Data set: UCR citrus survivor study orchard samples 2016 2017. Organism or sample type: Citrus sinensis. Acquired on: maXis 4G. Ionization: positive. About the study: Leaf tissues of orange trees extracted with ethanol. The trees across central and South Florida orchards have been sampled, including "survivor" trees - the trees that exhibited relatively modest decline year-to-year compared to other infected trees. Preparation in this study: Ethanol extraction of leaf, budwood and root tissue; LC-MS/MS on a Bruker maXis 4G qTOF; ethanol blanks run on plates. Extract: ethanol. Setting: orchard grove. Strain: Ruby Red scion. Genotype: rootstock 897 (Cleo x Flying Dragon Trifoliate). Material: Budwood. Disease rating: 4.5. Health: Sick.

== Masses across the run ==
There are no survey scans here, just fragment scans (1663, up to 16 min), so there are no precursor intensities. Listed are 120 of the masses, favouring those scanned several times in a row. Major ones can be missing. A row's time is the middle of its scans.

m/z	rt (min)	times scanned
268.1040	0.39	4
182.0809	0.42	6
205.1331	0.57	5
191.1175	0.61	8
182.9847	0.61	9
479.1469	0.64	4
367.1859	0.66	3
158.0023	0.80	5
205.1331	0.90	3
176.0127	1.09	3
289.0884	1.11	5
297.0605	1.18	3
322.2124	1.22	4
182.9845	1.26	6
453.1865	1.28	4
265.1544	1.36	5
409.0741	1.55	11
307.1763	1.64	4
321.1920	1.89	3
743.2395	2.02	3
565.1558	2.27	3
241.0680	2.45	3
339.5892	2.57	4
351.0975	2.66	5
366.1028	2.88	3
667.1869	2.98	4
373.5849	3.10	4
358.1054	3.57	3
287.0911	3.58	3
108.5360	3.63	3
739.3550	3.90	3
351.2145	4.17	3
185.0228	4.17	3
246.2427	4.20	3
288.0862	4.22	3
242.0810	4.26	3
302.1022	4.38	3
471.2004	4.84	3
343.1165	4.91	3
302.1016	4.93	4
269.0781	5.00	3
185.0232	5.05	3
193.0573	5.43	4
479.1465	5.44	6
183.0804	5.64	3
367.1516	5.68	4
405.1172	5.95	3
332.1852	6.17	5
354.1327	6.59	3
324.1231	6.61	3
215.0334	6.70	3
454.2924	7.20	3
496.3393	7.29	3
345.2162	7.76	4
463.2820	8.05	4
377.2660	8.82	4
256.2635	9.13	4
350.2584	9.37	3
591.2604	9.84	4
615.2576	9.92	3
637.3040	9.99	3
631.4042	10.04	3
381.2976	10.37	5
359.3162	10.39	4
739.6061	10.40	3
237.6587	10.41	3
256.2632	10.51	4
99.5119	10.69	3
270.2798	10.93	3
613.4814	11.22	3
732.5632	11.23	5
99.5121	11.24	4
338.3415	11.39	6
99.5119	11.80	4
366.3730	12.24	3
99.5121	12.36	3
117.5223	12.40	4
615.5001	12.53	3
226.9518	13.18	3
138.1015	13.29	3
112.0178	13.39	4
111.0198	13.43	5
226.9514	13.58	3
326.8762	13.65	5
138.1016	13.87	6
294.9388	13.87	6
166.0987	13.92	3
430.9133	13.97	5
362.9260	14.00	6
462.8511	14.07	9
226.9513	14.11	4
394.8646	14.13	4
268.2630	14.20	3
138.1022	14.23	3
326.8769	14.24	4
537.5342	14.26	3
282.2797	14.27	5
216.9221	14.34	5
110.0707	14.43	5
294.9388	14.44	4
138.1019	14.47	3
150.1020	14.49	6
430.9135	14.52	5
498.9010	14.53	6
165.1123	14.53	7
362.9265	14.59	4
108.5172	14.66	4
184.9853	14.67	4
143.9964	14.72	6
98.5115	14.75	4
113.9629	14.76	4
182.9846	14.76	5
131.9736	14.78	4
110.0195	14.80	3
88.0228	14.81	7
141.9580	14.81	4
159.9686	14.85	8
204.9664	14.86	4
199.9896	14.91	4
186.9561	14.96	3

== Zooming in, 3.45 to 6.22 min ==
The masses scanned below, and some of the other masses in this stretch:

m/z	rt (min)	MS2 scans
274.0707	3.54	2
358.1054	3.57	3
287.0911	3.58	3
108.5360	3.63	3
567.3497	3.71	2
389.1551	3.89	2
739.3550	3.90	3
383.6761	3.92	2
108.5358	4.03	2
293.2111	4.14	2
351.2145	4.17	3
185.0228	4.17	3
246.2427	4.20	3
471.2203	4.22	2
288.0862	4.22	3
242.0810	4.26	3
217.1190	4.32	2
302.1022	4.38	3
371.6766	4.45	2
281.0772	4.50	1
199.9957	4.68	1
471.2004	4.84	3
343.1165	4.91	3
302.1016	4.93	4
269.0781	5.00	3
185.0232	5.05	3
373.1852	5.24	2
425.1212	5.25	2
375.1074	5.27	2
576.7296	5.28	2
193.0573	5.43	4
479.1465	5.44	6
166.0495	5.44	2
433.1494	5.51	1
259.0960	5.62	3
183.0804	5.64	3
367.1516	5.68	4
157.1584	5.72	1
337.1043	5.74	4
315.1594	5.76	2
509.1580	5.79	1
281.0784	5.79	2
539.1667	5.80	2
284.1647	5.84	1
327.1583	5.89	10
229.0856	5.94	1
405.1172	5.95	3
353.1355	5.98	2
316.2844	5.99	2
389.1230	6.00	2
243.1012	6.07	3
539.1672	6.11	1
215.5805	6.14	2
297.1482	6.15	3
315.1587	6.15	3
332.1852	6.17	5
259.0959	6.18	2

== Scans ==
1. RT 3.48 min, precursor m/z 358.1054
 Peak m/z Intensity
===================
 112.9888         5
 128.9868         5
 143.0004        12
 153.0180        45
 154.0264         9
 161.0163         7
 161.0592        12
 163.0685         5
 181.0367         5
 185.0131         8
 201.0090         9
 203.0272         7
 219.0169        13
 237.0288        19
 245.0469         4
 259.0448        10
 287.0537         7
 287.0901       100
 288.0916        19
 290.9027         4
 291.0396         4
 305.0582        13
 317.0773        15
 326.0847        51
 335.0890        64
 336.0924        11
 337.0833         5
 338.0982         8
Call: Likely metal adduct ion.

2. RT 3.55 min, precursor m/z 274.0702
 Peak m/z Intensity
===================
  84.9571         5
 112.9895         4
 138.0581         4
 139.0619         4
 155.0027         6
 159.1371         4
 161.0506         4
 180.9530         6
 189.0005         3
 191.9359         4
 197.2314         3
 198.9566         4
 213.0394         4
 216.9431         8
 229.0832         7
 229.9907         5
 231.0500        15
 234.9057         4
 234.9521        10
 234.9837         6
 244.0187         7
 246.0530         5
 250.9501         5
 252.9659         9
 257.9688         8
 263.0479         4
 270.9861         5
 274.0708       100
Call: The ion is C14H12NO5+. This scan alone may not settle the call.

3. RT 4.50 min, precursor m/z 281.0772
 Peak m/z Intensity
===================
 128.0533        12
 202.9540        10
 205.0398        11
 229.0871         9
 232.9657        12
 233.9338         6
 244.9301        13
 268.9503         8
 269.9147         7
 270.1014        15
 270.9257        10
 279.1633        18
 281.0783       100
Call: The ion is C15H14NaO4+. This ion alone may not settle the call.

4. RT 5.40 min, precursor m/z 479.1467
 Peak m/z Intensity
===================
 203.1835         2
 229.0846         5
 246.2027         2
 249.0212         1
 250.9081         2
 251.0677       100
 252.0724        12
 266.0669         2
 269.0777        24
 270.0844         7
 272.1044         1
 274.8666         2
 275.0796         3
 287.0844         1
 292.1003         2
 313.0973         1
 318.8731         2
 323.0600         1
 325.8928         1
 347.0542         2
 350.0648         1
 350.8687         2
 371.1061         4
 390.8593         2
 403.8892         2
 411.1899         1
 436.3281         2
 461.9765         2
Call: The ion is C28H24NaO6+. Class: Coumarins and derivatives.
Peak assignments: 269.0777: C14H14NaO4+

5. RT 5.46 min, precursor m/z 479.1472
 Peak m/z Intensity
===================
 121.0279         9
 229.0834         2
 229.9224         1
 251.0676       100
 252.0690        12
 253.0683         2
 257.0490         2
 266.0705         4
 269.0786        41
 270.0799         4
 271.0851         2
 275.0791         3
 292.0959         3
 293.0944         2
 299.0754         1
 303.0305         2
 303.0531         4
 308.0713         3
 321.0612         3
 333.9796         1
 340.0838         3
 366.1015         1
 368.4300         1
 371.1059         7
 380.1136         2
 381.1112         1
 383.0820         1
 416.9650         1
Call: The ion is C28H24NaO6+.
Peak assignments: 121.0279: C7H5O2+

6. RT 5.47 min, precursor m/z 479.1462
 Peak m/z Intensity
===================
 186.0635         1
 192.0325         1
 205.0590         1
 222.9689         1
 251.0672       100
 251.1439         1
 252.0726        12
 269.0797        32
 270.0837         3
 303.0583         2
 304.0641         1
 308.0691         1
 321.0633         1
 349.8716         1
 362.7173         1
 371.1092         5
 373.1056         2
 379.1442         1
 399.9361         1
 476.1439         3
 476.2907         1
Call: The ion is C28H24NaO6+.
Peak assignments: 371.1092: C27H15O2+; 251.0672: C14H12NaO3+

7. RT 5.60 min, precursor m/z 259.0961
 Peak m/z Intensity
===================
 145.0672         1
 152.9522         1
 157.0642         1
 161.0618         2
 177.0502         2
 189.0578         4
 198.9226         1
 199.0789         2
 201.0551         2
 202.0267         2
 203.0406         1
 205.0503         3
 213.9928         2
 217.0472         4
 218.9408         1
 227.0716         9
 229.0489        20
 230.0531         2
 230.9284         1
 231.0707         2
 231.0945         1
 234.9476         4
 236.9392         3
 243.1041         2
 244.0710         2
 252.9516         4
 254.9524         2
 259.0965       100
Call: Ion C15H15O4+, likely [M+H]+ of C15H14O4; structure open. Class: Coumarins and derivatives.
Chance of each structure for C15H14O4 [M+H]+: Xanthoxyletin, COc1c2c(cc3oc(=O)ccc13)OC(C)(C)C=C2: 0.04; 4-methoxy-8,8-dimethylpyrano[2,3-f]chromen-2-one, COc1cc(=O)oc2c3c(ccc12)OC(C)(C)C=C3: 0.04; 5-Methoxyseselin, COc1cc2c(c3oc(=O)ccc13)C=CC(C)(C)O2: 0.04; not listed: 0.88
Peak assignments: 259.0965: precursor; 229.0489: C13H9O4+ (loss of C2H6); 227.0716: C14H11O3+ (loss of CH4O); 205.0503: C11H9O4+ (loss of C4H6); 201.0551: C12H9O3+ (loss of C3H6O); 157.0642: C11H9O+

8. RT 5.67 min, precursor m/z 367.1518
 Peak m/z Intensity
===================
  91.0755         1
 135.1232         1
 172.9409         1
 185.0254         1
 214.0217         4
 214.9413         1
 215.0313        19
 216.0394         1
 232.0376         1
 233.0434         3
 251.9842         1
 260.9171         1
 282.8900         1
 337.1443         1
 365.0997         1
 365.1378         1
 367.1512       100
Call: The ion is C20H24NaO5+.
Chance of each structure for C20H24O5 [M+Na]+: COc1cc2ccc(=O)oc2cc1OCC=C(C)CCC=C(C)CO: 0.04; COc1c(OCC=C(C)CCC2OC2(C)C)ccc2ccc(=O)oc12: 0.04; C=C(CCOc1c(OC)ccc2ccc(=O)oc12)CCC1OC1(C)C: 0.04; not listed: 0.88
Peak assignments: 367.1512: precursor; 215.0313: C10H8NaO4+

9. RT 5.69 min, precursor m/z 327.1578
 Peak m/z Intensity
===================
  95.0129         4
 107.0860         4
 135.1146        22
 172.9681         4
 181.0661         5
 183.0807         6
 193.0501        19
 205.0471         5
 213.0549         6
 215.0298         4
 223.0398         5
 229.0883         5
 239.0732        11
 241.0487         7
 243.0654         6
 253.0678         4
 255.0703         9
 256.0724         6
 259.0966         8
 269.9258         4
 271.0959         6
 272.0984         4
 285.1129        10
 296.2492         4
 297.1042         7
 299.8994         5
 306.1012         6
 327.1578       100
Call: The ion is C20H23O4+. This scan alone may not settle the call.

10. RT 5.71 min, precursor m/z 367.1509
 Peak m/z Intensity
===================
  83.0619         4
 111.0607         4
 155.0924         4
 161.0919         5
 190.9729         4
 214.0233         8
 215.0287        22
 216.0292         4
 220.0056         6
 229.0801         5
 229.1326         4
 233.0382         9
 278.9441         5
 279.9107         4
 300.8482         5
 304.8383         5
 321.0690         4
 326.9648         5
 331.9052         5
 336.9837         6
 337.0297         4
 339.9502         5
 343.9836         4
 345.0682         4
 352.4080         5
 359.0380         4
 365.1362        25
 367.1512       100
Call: Ion formula probably C20H24NaO5+.

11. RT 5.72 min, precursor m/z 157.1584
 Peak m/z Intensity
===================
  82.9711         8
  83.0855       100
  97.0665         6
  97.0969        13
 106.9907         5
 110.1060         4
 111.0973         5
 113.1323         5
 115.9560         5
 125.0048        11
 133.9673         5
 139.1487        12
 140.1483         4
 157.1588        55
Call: Ion C10H21O+, likely [M+H]+ of C10H20O; structure open. This scan alone may not settle the call.
Chance of each structure for C10H20O [M+H]+: Menthol(-), CC1CCC(C(C)C)C(O)C1: 0.35; Carvomenthol, CC(C)C1CCC(C)C(O)C1: 0.09; 4-methyl-4-propan-2-ylcyclohexan-1-ol, CC(C)C1(C)CCC(O)CC1: 0.03; not listed: 0.53
Peak assignments: 157.1588: precursor; 139.1487: C10H19+ (loss of H2O); 113.1323: C8H17+ (loss of C2H4O); 83.0855: C6H11+ (loss of C4H10O)

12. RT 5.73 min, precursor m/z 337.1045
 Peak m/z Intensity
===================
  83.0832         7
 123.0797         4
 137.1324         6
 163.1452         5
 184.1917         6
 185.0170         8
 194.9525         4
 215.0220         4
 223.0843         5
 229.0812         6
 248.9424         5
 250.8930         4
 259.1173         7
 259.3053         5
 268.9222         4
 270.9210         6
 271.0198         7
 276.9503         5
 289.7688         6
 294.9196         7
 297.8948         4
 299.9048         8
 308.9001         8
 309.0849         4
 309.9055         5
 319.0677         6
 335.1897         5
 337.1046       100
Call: Ion formula probably C18H18NaO5+. This ion alone may not settle the call.

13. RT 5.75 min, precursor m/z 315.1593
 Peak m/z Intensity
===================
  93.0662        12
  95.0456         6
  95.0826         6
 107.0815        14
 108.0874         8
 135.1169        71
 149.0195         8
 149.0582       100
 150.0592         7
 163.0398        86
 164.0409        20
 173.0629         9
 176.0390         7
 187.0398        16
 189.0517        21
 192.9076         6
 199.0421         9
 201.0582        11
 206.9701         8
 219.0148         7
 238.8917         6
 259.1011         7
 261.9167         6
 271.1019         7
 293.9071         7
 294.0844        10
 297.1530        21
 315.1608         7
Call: Ion C19H23O4+, likely [M+H]+ of C19H22O4; structure open.
Peak assignments: 315.1608: precursor; 187.0398: C11H7O3+; 163.0398: C9H7O3+; 149.0582: C9H9O2+; 135.1169: C10H15+

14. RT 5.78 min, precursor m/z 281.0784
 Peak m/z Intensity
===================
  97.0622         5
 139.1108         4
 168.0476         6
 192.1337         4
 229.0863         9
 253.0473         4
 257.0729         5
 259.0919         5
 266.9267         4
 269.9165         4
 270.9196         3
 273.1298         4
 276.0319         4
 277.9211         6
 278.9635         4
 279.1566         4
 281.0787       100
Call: Ion formula probably C15H14NaO4+. This scan alone may not settle the call.

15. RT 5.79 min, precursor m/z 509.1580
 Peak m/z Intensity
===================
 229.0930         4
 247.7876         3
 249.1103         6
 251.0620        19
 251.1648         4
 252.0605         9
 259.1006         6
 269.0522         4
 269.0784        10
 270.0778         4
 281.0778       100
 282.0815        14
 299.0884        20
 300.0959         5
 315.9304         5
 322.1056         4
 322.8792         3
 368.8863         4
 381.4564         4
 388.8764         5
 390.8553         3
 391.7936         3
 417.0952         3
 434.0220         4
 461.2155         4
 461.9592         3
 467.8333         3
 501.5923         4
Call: Ranked ion formulas (unconfirmed): C24H30O10P+ 0.11. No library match.

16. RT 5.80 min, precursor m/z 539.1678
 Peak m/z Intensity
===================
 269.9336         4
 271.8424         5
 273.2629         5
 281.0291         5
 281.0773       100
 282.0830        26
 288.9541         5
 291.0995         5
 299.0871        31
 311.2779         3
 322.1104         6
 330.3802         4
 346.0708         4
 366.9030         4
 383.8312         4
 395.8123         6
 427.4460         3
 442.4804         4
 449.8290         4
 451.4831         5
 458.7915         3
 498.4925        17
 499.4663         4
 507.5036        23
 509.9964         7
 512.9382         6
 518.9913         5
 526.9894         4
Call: The ion is C30H28NaO8+.
Peak assignments: 299.0871: C15H16NaO5+; 281.0773: C15H14NaO4+; 281.0291: C12H9O8+

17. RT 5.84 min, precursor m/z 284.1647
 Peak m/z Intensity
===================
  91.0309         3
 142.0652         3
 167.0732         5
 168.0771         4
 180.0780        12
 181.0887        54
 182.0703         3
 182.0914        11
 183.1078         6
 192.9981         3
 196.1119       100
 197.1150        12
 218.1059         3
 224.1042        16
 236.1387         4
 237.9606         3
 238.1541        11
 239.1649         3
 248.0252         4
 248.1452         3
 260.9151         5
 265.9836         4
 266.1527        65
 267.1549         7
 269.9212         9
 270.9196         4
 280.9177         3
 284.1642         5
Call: Ion C18H22NO2+, likely [M+H]+ of C18H21NO2; structure open. This scan alone may not settle the call.
Peak assignments: 284.1642: precursor; 266.1527: C18H20NO+ (loss of H2O); 196.1119: C14H14N+ (loss of C4H8O2)

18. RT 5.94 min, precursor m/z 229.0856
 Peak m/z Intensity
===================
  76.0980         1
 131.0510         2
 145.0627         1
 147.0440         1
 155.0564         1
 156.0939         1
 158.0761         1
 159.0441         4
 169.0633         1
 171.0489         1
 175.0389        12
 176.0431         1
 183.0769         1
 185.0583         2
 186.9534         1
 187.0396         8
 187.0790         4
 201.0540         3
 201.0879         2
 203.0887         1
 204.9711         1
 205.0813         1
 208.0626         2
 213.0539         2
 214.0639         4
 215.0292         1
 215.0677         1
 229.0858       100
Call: Ion C14H13O3+, likely [M+H]+ of C14H12O3; structure open.
Chance of each structure for C14H12O3 [M+H]+: Seselin, CC1(C)C=Cc2c(ccc3ccc(=O)oc23)O1: 0.10; Xanthyletin, CC1(C)C=Cc2cc3ccc(=O)oc3cc2O1: 0.10; not listed: 0.80
Peak assignments: 229.0858: precursor; 213.0539: C13H9O3+ (loss of CH4); 201.0540: C12H9O3+ (loss of C2H4); 187.0396: C11H7O3+ (loss of C3H6); 185.0583: C12H9O2+ (loss of C2H4O); 175.0389: C10H7O3+ (loss of C4H6); 169.0633: C12H9O+ (loss of C2H4O2); 159.0441: C10H7O2+ (loss of C4H6O); 147.0440: C9H7O2+ (loss of C5H6O)

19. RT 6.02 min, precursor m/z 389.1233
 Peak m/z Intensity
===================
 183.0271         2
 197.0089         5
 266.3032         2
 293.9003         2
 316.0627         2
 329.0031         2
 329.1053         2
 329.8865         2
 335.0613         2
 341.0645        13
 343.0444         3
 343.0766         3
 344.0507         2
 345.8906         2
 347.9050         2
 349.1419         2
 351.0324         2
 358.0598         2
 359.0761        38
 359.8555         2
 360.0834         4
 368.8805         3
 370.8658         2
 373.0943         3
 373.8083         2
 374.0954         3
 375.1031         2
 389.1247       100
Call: Ion C20H21O8+, likely [M+H]+ of C20H20O8; structure open. Class: Flavonoids.
Peak assignments: 389.1247: precursor; 373.0943: C19H17O8+ (loss of CH4); 359.0761: C18H15O8+ (loss of C2H6); 341.0645: C18H13O7+; 197.0089: C8H5O6+; 183.0271: C8H7O5+

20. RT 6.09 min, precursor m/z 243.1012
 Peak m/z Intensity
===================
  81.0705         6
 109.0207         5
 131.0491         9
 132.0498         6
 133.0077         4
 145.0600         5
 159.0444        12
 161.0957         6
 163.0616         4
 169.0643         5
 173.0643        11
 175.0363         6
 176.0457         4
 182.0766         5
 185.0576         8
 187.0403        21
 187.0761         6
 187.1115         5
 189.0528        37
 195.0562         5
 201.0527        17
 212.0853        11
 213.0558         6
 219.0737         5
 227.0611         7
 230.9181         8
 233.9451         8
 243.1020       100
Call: The ion is C15H15O3+. Class: Coumarins and derivatives.
Chance of each structure: Auraptenol, C=C(C)C(O)Cc1c(OC)ccc2ccc(=O)oc12 as [M+H-H2O]+: 0.22; Meranzin, COc1ccc2ccc(=O)oc2c1CC(O)C(C)(C)O as [M+H-2H2O]+: 0.06; not listed: 0.72
Peak assignments: 243.1020: precursor; 213.0558: C13H9O3+ (loss of C2H6); 201.0527: C12H9O3+ (loss of C3H6); 189.0528: C11H9O3+ (loss of C4H6); 187.1115: C13H15O+ (loss of C2O2); 187.0761: C12H11O2+ (loss of C3H4O); 187.0403: C11H7O3+ (loss of C4H8); 169.0643: C12H9O+ (loss of C3H6O2); 161.0957: C11H13O+ (loss of C4H2O2); 159.0444: C10H7O2+ (loss of C5H8O); 131.0491: C9H7O+; 81.0705: C6H9+

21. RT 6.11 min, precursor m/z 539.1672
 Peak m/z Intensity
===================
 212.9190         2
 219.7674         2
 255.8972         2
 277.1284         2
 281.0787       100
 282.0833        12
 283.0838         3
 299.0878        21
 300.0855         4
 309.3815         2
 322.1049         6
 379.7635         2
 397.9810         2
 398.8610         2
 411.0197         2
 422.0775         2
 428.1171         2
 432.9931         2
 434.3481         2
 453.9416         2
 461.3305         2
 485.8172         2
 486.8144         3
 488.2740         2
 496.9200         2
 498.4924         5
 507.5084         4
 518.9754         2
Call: The ion is C30H28NaO8+.
Peak assignments: 299.0878: C15H16NaO5+

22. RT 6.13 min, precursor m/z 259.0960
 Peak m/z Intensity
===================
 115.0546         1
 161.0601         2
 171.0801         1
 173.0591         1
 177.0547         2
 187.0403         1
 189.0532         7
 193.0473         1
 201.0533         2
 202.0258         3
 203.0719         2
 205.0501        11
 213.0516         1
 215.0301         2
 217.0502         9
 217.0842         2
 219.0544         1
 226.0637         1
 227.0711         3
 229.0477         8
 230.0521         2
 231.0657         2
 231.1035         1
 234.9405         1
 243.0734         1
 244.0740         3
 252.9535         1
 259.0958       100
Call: Ion C15H15O4+, likely [M+H]+ of C15H14O4; structure open.
Peak assignments: 259.0958: precursor; 231.0657: C13H11O4+ (loss of C2H4); 229.0477: C13H9O4+ (loss of C2H6); 227.0711: C14H11O3+ (loss of CH4O); 217.0842: C13H13O3+ (loss of C2H2O); 217.0502: C12H9O4+ (loss of C3H6); 205.0501: C11H9O4+ (loss of C4H6); 201.0533: C12H9O3+ (loss of C3H6O); 189.0532: C11H9O3+ (loss of C4H6O); 187.0403: C11H7O3+ (loss of C4H8O); 177.0547: C10H9O3+ (loss of C5H6O); 173.0591: C11H9O2+ (loss of C4H6O2); 171.0801: C12H11O+ (loss of C3H4O3); 161.0601: C10H9O2+ (loss of C5H6O2); 115.0546: C9H7+

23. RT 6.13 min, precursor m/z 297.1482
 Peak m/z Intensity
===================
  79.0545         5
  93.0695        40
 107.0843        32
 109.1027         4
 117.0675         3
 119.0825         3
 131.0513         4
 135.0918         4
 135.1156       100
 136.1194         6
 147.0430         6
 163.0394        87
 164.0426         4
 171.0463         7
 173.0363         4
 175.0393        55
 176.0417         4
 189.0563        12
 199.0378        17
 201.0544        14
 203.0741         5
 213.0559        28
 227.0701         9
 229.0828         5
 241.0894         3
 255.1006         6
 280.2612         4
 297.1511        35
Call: The ion is C19H21O3+. Class: Prenol lipids.
Peak assignments: 297.1511: precursor; 255.1006: C16H15O3+ (loss of C3H6); 227.0701: C14H11O3+ (loss of C5H10); 213.0559: C13H9O3+ (loss of C6H12); 201.0544: C12H9O3+ (loss of C7H12); 199.0378: C12H7O3+ (loss of C7H14); 175.0393: C10H7O3+; 163.0394: C9H7O3+; 147.0430: C9H7O2+; 135.1156: C10H15+; 107.0843: C8H11+; 93.0695: C7H9+; 79.0545: C6H7+

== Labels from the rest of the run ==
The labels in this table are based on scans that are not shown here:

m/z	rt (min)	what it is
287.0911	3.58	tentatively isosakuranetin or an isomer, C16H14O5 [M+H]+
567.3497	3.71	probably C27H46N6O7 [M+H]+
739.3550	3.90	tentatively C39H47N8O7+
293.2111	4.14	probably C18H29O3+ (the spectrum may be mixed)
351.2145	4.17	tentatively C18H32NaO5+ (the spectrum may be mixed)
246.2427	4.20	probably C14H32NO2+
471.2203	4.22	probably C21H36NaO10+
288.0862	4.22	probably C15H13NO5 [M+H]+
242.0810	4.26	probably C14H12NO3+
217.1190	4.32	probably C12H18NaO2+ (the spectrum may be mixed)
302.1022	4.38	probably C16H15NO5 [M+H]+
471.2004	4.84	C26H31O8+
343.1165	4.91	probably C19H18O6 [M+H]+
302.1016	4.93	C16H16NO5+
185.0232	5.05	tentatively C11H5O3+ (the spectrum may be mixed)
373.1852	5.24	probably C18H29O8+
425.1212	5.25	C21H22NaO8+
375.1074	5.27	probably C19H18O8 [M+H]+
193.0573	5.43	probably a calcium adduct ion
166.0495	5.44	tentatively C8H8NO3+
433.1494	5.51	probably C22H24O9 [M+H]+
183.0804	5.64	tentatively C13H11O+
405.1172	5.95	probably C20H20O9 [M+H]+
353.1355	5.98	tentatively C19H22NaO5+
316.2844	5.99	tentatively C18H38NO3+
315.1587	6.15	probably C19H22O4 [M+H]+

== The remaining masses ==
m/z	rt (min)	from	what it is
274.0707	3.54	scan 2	probably C14H12NO5+
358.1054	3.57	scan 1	probably a metal adduct ion
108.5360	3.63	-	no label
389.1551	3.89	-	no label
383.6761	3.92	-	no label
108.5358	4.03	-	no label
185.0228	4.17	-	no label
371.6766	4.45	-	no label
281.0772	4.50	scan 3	probably C15H14NaO4+
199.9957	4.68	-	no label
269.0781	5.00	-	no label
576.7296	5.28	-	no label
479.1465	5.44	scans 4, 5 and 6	C28H24NaO6+
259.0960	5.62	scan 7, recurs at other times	probably C15H14O4 [M+H]+ (perhaps background, or a peak's tail)
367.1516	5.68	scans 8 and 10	C20H24NaO5+
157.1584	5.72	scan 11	probably C10H20O [M+H]+
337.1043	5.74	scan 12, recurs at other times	tentatively C18H18NaO5+ (perhaps background, or a peak's tail)
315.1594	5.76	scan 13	probably C19H22O4 [M+H]+
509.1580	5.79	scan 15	no label
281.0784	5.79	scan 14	tentatively C15H14NaO4+
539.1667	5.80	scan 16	C30H28NaO8+
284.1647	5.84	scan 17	probably C18H21NO2 [M+H]+
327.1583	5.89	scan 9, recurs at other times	probably C20H23O4+ (perhaps background, or a peak's tail)
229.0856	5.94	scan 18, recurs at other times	probably C14H12O3 [M+H]+ (perhaps background, or a peak's tail)
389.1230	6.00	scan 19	probably C20H20O8 [M+H]+
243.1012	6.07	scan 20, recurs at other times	C15H15O3+ (perhaps background, or a peak's tail)
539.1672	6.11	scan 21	C30H28NaO8+
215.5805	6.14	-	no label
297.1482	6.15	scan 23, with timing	probably [M+H-H2O]+ of the molecule that gives 315.1587 (C19H22O4)
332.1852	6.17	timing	probably [M+NH4]+ of the molecule that gives 315.1587 (C19H22O4)
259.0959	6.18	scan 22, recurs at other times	probably C15H14O4 [M+H]+ (perhaps background, or a peak's tail)

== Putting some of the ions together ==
- At 6.15 min, 3 masses probably come from one molecule, C19H22O4: 315.1587 [M+H]+, 332.1852 [M+NH4]+ and 297.1482 [M+H-H2O]+.